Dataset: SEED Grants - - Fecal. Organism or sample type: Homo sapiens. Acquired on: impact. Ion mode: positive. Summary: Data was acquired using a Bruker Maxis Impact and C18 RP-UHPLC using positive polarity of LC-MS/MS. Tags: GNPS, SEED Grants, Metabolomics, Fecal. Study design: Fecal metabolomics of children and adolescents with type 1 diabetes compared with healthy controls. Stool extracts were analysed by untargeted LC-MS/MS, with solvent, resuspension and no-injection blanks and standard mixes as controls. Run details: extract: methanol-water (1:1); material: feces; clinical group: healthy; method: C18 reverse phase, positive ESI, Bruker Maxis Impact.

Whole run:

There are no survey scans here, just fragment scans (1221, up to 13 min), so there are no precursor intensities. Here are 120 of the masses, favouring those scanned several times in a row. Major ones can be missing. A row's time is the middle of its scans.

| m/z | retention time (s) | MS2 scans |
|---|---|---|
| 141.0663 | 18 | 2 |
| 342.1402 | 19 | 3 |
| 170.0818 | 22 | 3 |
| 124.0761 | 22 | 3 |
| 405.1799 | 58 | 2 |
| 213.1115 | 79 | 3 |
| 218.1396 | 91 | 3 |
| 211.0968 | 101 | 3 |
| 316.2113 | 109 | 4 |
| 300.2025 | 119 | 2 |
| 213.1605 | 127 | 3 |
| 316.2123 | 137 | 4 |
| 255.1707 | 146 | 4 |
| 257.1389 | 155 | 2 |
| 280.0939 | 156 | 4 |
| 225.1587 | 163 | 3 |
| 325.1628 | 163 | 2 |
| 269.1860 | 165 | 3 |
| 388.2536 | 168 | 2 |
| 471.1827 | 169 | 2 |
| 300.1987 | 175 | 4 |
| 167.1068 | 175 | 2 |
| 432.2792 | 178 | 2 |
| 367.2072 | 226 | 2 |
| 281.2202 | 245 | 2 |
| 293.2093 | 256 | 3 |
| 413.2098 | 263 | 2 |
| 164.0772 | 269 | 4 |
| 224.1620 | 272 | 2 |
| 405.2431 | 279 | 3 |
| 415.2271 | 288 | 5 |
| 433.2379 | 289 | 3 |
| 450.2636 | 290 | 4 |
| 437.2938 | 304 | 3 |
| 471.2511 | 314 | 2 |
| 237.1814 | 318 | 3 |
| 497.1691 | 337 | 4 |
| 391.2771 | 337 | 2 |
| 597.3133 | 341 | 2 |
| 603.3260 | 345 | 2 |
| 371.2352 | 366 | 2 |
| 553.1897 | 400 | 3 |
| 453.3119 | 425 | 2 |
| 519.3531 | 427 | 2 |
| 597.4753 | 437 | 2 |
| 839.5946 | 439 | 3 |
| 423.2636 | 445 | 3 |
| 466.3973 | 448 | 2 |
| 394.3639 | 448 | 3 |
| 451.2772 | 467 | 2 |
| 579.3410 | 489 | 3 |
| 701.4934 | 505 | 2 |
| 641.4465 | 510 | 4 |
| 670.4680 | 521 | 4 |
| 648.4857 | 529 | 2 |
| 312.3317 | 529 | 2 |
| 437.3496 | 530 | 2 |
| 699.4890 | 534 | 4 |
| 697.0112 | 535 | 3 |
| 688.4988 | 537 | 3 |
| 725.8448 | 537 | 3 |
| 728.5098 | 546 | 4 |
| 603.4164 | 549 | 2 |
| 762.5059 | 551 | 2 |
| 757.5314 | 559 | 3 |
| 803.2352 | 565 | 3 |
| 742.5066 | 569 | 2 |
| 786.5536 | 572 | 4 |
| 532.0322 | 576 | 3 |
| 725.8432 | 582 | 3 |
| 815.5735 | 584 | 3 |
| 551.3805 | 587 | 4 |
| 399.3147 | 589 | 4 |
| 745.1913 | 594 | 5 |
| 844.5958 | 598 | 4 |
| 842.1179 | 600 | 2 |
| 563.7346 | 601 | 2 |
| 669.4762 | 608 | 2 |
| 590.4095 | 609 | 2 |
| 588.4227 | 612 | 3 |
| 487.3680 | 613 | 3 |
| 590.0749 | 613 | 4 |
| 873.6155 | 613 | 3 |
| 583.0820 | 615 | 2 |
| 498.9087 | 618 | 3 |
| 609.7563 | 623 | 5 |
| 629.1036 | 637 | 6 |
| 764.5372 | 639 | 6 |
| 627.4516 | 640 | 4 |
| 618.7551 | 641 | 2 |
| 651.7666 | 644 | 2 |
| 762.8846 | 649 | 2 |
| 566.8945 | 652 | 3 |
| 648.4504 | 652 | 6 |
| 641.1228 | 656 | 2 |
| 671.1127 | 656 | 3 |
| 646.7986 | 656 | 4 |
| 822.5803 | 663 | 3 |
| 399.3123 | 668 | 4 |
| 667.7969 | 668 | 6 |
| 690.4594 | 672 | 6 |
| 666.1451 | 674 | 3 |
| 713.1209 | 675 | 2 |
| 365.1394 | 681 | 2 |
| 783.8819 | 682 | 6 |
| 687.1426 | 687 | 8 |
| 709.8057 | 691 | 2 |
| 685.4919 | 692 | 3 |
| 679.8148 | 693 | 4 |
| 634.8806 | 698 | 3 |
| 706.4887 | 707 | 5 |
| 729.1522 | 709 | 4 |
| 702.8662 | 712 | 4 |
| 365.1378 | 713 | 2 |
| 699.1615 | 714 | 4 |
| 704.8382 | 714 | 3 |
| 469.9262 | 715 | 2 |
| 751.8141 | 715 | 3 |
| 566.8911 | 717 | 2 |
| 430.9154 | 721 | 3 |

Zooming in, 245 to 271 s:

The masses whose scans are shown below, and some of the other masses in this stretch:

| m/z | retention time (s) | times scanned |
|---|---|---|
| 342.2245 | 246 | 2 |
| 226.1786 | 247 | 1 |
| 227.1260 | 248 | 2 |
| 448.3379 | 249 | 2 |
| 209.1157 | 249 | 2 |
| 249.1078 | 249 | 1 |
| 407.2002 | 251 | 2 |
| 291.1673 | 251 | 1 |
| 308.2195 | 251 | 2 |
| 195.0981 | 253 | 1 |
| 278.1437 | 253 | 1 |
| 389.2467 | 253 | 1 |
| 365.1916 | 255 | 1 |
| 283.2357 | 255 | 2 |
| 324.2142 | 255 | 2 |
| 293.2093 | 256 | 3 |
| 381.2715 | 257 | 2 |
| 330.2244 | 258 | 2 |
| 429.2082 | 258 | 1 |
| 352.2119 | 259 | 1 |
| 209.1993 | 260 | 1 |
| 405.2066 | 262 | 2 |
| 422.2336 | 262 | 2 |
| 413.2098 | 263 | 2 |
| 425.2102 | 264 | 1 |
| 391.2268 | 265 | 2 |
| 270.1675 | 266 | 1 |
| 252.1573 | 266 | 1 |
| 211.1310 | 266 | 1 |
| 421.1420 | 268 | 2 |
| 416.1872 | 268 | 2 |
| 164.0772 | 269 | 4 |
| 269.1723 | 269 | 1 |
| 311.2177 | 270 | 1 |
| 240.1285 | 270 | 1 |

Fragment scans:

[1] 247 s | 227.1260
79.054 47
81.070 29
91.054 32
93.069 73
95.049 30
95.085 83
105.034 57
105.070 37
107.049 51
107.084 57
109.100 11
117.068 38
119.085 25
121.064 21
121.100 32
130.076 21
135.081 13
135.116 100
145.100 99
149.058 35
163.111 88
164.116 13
Likely formula C12H18O4 ([M+H]+, ion C12H19O4+). (p = 0.88).
Assigned peaks:
79.054 = C6H7+ (C6H12O4 lost)
81.070 = C6H9+ (C6H10O4 lost)
91.054 = C7H7+ (C5H12O4 lost)
93.069 = C7H9+ (C5H10O4 lost)
95.049 = C6H7O+ (C6H12O3 lost)
95.085 = C7H11+ (C5H8O4 lost)
105.034 = C7H5O+
105.070 = C8H9+ (C4H10O4 lost)
107.049 = C7H7O+ (C5H12O3 lost)
107.084 = C8H11+ (C4H8O4 lost)
109.100 = C8H13+ (C4H6O4 lost)
117.068 = C9H9+
119.085 = C9H11+ (C3H8O4 lost)
121.064 = C8H9O+ (C4H10O3 lost)
121.100 = C9H13+ (C3H6O4 lost)
135.081 = C9H11O+ (C3H8O3 lost)
135.116 = C10H15+ (C2H4O4 lost)
145.100 = C11H13+
163.111 = C11H15O+ (CH2O2 + H2O lost)

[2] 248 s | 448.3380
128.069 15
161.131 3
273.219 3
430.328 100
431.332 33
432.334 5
Composition C27H46NO4+; not identified further. A better scan would help confirm this. (p = 0.96).
Assigned peaks:
128.069 = C6H10NO2+
430.328 = C27H44NO3+ (H2O lost)

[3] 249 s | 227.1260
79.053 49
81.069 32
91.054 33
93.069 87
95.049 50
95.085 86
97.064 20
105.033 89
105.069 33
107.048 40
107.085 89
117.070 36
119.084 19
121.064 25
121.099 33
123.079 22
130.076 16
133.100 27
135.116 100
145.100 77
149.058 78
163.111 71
Likely formula C12H18O4 ([M+H]+, ion C12H19O4+). A better scan would help confirm this. (p = 0.85).
Assigned peaks:
79.053 = C6H7+ (C6H12O4 lost)
81.069 = C6H9+ (C6H10O4 lost)
91.054 = C7H7+ (C5H12O4 lost)
93.069 = C7H9+ (C5H10O4 lost)
95.049 = C6H7O+ (C6H12O3 lost)
95.085 = C7H11+ (C5H8O4 lost)
97.064 = C6H9O+ (C6H10O3 lost)
105.033 = C7H5O+
105.069 = C8H9+ (C4H10O4 lost)
107.048 = C7H7O+ (C5H12O3 lost)
107.085 = C8H11+ (C4H8O4 lost)
117.070 = C9H9+
119.084 = C9H11+ (C3H8O4 lost)
121.064 = C8H9O+ (C4H10O3 lost)
123.079 = C8H11O+ (C4H8O3 lost)
133.100 = C10H13+ (C2H6O4 lost)
135.116 = C10H15+ (C2H4O4 lost)
145.100 = C11H13+
163.111 = C11H15O+ (CH2O2 + H2O lost)

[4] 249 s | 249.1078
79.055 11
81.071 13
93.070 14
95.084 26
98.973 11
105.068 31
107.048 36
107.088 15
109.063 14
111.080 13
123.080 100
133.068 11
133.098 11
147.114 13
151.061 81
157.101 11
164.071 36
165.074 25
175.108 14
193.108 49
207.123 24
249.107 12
Appears at about the same time as scan 1, and together they fit one molecule, C12H18O4, as [M+H]+ there and [M+Na]+ here. The ion is then C12H18NaO4+.
Assigned peaks:
79.055 = C6H7+ (C6H11NaO4 lost)
81.071 = C6H9+ (C6H9NaO4 lost)
93.070 = C7H9+ (C5H9NaO4 lost)
111.080 = C7H11O+ (C5H7NaO3 lost)
123.080 = C8H11O+ (C4H7NaO3 lost)
157.101 = C12H13+
175.108 = C10H16NaO+ (C2H2O3 lost)

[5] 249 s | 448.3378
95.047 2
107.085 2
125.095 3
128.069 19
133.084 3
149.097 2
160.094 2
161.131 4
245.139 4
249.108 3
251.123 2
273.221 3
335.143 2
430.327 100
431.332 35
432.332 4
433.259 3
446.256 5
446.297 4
Composition C27H46NO4+; not identified further. A better scan would help confirm this. (p = 0.95).
Assigned peaks:
430.327 = C27H44NO3+ (H2O lost)

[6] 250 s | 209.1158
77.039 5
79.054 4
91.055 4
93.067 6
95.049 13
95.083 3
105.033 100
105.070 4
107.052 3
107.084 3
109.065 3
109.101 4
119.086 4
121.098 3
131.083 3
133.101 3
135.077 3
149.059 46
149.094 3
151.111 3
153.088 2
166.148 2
Likely formula C12H16O3 ([M+H]+, ion C12H17O3+). (p = 0.88). Class: Benzene and substituted derivatives. A better scan would help confirm this.
Assigned peaks:
77.039 = C6H5+ (C6H12O3 lost)
91.055 = C7H7+ (C5H10O3 lost)
95.049 = C6H7O+ (C6H10O2 lost)
105.033 = C7H5O+ (C5H12O2 lost)
119.086 = C9H11+ (C3H6O3 lost)
149.059 = C9H9O2+ (C3H8O lost)
Structure candidates for C12H16O3 [M+H]+, most likely first:
2-propoxyethyl benzoate, CCCOCCOC(=O)c1ccccc1: 27%
2-propan-2-yloxyethyl benzoate, CC(C)OCCOC(=O)c1ccccc1: 7%
something else: 66%

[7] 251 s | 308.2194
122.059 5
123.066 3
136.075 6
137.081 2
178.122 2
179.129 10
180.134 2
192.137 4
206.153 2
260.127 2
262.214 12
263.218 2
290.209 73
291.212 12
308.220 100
Likely formula C18H29NO3 ([M+H]+, ion C18H30NO3+). (p = 1.00). Class: Pyridines and derivatives.
Assigned peaks:
122.059 = C7H8NO+ (C11H22O2 lost)
136.075 = C8H10NO+ (C10H20O2 lost)
192.137 = C12H18NO+ (C6H12O2 lost)
262.214 = C17H28NO+ (CH2O2 lost)
290.209 = C18H28NO2+ (H2O lost)
308.220 = precursor
Structure candidates for C18H29NO3 [M+H]+, most likely first:
1-hydroxy-12-(5-hydroxy-6-methylpyridin-2-yl)dodecan-6-one, Cc1nc(CCCCCCC(=O)CCCCCO)ccc1O: 7%
CCCCCc1nc(CCCCCCCC(=O)O)ccc1O (in silico): 6%
something else: 87%

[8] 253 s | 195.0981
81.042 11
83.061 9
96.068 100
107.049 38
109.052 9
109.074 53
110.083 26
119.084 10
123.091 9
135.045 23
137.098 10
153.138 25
Low-mass fragments fit 83.061 C4H7N2+. Formula: undetermined. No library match.

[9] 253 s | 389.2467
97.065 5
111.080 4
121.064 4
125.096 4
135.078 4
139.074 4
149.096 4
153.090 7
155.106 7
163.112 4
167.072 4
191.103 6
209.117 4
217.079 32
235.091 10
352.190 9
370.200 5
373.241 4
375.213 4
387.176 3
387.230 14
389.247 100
Tentative formulas, best first: C19H37N2O4S+ 0.10. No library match.

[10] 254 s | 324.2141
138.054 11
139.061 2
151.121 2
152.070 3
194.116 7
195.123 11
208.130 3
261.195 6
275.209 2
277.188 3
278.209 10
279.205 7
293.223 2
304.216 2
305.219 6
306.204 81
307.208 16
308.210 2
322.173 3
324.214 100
Likely formula C18H29NO4 ([M+H]+, ion C18H30NO4+). (p = 0.97).
Assigned peaks:
138.054 = C7H8NO2+ (C11H22O2 lost)
278.209 = C17H28NO2+ (CH2O2 lost)
306.204 = C18H28NO3+ (H2O lost)
324.214 = precursor

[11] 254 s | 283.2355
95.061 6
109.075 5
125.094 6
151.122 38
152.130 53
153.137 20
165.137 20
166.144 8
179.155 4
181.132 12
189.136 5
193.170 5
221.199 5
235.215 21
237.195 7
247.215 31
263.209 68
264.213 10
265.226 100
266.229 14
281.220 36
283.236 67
Mass differences fit H2O to 265.226, 2 H2O to 247.215. Tentative formulas, best first: C16H31N2O2+ 0.56. If C16H31N2O2+: fragments: 265.226 C16H29N2O+, 247.215 C16H27N2+, 237.195 C14H25N2O+, 235.215 C15H27N2+, 193.170 C12H21N2+, 181.132 C10H17N2O+, 179.155 C11H19N2+, 165.137 C10H17N2+, 151.122 C9H15N2+, 125.094 C8H13O+, 109.075 C6H9N2+, 95.061 C5H7N2+. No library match.

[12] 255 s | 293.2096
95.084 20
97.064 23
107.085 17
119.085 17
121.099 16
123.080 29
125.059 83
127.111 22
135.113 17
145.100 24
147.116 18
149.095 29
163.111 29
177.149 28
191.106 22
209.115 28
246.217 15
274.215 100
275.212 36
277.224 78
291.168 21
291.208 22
Ion formula probably C18H29O3+. A better scan would help confirm this.

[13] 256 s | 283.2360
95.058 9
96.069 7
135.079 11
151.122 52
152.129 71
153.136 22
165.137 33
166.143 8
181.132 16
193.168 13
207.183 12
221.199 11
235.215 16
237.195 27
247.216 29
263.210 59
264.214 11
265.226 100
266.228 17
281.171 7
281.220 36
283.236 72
Mass differences fit H2O to 265.226, 2 H2O to 247.216, C2H6O to 237.195. Formula: undetermined. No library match.

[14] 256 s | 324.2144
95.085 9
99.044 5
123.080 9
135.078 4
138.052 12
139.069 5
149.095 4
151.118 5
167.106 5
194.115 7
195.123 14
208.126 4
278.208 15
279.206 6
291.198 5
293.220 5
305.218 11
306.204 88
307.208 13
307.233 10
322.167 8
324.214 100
Likely formula C18H29NO4 ([M+H]+, ion C18H30NO4+). A better scan would help confirm this. (p = 0.92).
Assigned peaks:
95.085 = C7H11+
99.044 = C5H7O2+
123.080 = C8H11O+
149.095 = C10H13O+ (C8H17NO3 lost)
167.106 = C10H15O2+ (C8H15NO2 lost)
306.204 = C18H28NO3+ (H2O lost)
324.214 = precursor

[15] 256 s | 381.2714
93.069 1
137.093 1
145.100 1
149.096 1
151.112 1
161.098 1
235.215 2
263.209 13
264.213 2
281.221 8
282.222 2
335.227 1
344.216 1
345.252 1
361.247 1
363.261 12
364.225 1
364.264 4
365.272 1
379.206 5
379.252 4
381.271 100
Mass differences fit H2O to 363.261, C6H10O4 to 235.215. Tentative formulas, best first: C21H37N2O4+ 0.44. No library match.

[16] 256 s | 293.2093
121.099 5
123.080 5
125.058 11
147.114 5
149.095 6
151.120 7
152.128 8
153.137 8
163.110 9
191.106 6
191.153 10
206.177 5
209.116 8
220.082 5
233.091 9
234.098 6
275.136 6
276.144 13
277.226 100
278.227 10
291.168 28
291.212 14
Ion formula probably C18H29O3+. A better scan would help confirm this. Some main peaks are unassigned, so the spectrum may be mixed.

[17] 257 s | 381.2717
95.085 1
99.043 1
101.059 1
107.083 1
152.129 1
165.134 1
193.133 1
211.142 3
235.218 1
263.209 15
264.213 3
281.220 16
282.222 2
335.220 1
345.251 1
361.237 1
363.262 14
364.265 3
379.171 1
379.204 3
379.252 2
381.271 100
Mass differences fit H2O to 363.262. Tentative formulas, best first: C19H38N2NaO4+ 0.11. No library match.

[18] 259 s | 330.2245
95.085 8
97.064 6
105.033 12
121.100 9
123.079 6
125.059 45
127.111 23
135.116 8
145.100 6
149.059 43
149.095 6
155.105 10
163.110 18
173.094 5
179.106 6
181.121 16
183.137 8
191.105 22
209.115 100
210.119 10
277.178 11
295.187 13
Ion formula probably C17H32NO5+. A better scan would help confirm this.

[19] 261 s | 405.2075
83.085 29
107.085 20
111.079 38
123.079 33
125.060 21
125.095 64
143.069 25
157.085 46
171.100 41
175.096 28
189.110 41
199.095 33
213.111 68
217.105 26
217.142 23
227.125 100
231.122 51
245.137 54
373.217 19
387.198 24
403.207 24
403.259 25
Ion formula probably C19H33O9+. A better scan would help confirm this. (p = 0.70).
Assigned peaks:
83.085 = C6H11+
107.085 = C8H11+
111.079 = C7H11O+
123.079 = C8H11O+
125.060 = C7H9O2+
125.095 = C8H13O+
143.069 = C7H11O3+
157.085 = C8H13O3+
171.100 = C9H15O3+
175.096 = C8H15O4+
199.095 = C10H15O4+
213.111 = C11H17O4+ (C8H16O5 lost)
217.142 = C11H21O4+ (C8H12O5 lost)
231.122 = C11H19O5+ (C8H14O4 lost)
245.137 = C12H21O5+ (C7H12O4 lost)
387.198 = C19H31O8+ (H2O lost)

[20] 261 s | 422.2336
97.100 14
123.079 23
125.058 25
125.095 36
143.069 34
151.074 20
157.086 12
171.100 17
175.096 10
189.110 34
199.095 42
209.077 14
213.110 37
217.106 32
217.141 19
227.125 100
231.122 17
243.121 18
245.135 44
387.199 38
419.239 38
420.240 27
Composition C19H36NO9+; not identified further. (p = 0.93).
Assigned peaks:
97.100 = C7H13+
123.079 = C8H11O+
125.095 = C8H13O+
143.069 = C7H11O3+
157.086 = C8H13O3+
171.100 = C9H15O3+
175.096 = C8H15O4+
199.095 = C10H15O4+
213.110 = C11H17O4+
217.106 = C10H17O5+
231.122 = C11H19O5+ (C8H17NO4 lost)
243.121 = C12H19O5+ (C7H17NO4 lost)
387.199 = C19H31O8+ (H2O + NH3 lost)

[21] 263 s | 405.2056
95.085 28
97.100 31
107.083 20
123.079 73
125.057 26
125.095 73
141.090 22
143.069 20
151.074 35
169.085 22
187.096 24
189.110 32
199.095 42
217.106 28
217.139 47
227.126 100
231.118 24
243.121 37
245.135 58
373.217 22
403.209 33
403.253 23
Low-mass fragments fit 97.100 C7H13+. Tentative formulas, best first: C18H33N2O6S+ 0.26; C21H29N2O6+ 0.08. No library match.

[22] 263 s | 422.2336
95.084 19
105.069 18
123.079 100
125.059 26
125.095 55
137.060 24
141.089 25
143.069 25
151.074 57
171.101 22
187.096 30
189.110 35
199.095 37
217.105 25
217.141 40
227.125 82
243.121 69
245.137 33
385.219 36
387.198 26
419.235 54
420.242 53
Mass differences fit H2O + NH3 to 387.198. Formula: undetermined. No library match.

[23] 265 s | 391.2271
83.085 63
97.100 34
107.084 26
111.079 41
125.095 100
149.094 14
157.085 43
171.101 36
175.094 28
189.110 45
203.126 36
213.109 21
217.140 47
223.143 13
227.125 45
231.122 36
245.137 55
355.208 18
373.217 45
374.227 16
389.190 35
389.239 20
Mass differences fit H2O to 373.217, 2 H2O to 355.208. Low-mass fragments fit 97.100 C7H13+, 83.085 C6H11+. Formula: undetermined. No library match.

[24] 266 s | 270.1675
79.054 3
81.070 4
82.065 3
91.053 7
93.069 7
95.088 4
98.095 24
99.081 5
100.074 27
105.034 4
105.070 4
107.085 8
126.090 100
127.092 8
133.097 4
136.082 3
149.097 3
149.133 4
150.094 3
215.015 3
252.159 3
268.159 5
Tentative formulas, best first: C14H24NO4+ 0.64; C12H25NNaO4+ 0.11. Top candidate: [M+H]+ of C14H23NO4. If C14H24NO4+: assigned ions: 126.090 C7H12NO+, 107.085 C8H11+, 105.034 C7H5O+, 100.074 C5H10NO+, 99.081 C6H11O+, 98.095 C6H12N+, 93.069 C7H9+, 91.053 C7H7+. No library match.

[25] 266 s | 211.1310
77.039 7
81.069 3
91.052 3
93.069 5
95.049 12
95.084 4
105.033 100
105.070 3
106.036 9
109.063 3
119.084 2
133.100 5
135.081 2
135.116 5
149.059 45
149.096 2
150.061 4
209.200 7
Ion formula probably C12H19O3+. A better scan would help confirm this. (p = 0.67).
Assigned peaks:
77.039 = C6H5+ (C6H14O3 lost)
93.069 = C7H9+ (C5H10O3 lost)
95.049 = C6H7O+ (C6H12O2 lost)
105.033 = C7H5O+
133.100 = C10H13+ (C2H6O3 lost)
135.116 = C10H15+ (C2H4O3 lost)
149.059 = C9H9O2+

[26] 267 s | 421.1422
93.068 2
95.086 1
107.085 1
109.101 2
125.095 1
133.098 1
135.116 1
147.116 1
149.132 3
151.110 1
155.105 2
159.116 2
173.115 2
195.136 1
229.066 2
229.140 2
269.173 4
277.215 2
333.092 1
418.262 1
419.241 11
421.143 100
Likely formula C19H26O9 ([M+Na]+, ion C19H26NaO9+). (p = 0.86). Class: Benzene and substituted derivatives. Another ion of the same compound would help confirm this.
Assigned peaks:
95.086 = C7H11+
109.101 = C8H13+
155.105 = C7H16NaO2+
195.136 = C10H20NaO2+
229.066 = C17H9O+
333.092 = C15H18NaO7+ (C4H8O2 lost)
421.143 = precursor

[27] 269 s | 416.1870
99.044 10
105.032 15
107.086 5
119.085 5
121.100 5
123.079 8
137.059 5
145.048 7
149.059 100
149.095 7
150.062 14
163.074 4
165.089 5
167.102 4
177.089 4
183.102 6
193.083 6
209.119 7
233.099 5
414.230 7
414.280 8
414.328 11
Elutes with scan 26, and the two masses fit one molecule, C19H26O9, as [M+Na]+ there and [M+NH4]+ here. So this ion is probably C19H30NO9+.
Assigned peaks:
99.044 = C5H7O2+
105.032 = C7H5O+
107.086 = C8H11+
119.085 = C9H11+
121.100 = C9H13+
123.079 = C8H11O+
137.059 = C8H9O2+
145.048 = C6H9O4+
149.059 = C9H9O2+
149.095 = C10H13O+
163.074 = C10H11O2+
177.089 = C11H13O2+
183.102 = C10H15O3+
209.119 = C12H17O3+
Structure candidates for C19H26O9 [M+NH4]+, most likely first:
O=C(CCC(=O)OCCOCCOC(=O)c1ccccc1)OCCOCCO (in silico): 19%
something else: 81%

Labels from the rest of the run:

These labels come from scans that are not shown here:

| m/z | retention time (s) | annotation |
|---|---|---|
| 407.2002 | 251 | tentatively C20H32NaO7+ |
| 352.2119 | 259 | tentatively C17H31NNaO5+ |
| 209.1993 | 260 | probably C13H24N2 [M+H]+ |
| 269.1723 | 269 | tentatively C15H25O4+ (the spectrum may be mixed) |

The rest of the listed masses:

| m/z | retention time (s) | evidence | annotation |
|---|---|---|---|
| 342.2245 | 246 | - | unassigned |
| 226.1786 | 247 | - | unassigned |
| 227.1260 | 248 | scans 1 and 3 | probably C12H18O4 [M+H]+ |
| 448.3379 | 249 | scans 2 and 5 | probably C27H46NO4+ |
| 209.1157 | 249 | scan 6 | probably C12H16O3 [M+H]+ |
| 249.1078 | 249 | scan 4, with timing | probably [M+Na]+ of the molecule that gives 227.1260 (C12H18O4) |
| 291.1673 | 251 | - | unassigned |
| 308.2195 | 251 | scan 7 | probably C18H29NO3 [M+H]+ |
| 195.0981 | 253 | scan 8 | unassigned |
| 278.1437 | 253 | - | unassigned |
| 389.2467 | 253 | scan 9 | unassigned |
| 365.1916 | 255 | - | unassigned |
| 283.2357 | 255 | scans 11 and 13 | unassigned |
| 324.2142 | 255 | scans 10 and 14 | probably C18H29NO4 [M+H]+ |
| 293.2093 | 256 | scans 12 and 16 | tentatively C18H29O3+ |
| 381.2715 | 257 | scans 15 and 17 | unassigned |
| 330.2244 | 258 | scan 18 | tentatively C17H32NO5+ |
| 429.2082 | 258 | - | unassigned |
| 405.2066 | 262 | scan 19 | tentatively C19H33O9+ |
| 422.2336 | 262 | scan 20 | C19H36NO9+ |
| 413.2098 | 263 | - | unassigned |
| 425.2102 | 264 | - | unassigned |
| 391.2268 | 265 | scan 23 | unassigned |
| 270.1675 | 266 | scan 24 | unassigned |
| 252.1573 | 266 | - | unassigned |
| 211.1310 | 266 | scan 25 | tentatively C12H19O3+ |
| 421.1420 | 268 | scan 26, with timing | probably [M+Na]+ of the molecule that gives 416.1872 (C19H26O9) |
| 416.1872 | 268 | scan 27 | probably C19H26O9 [M+NH4]+ |
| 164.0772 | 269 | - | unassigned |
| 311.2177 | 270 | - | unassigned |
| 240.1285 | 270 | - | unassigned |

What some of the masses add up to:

- At 248 s, 2 masses probably come from one molecule, C12H18O4: 227.1260 [M+H]+ and 249.1078 [M+Na]+.
- At 268 s, 2 masses probably come from one molecule, C19H26O9: 416.1872 [M+NH4]+ and 421.1420 [M+Na]+.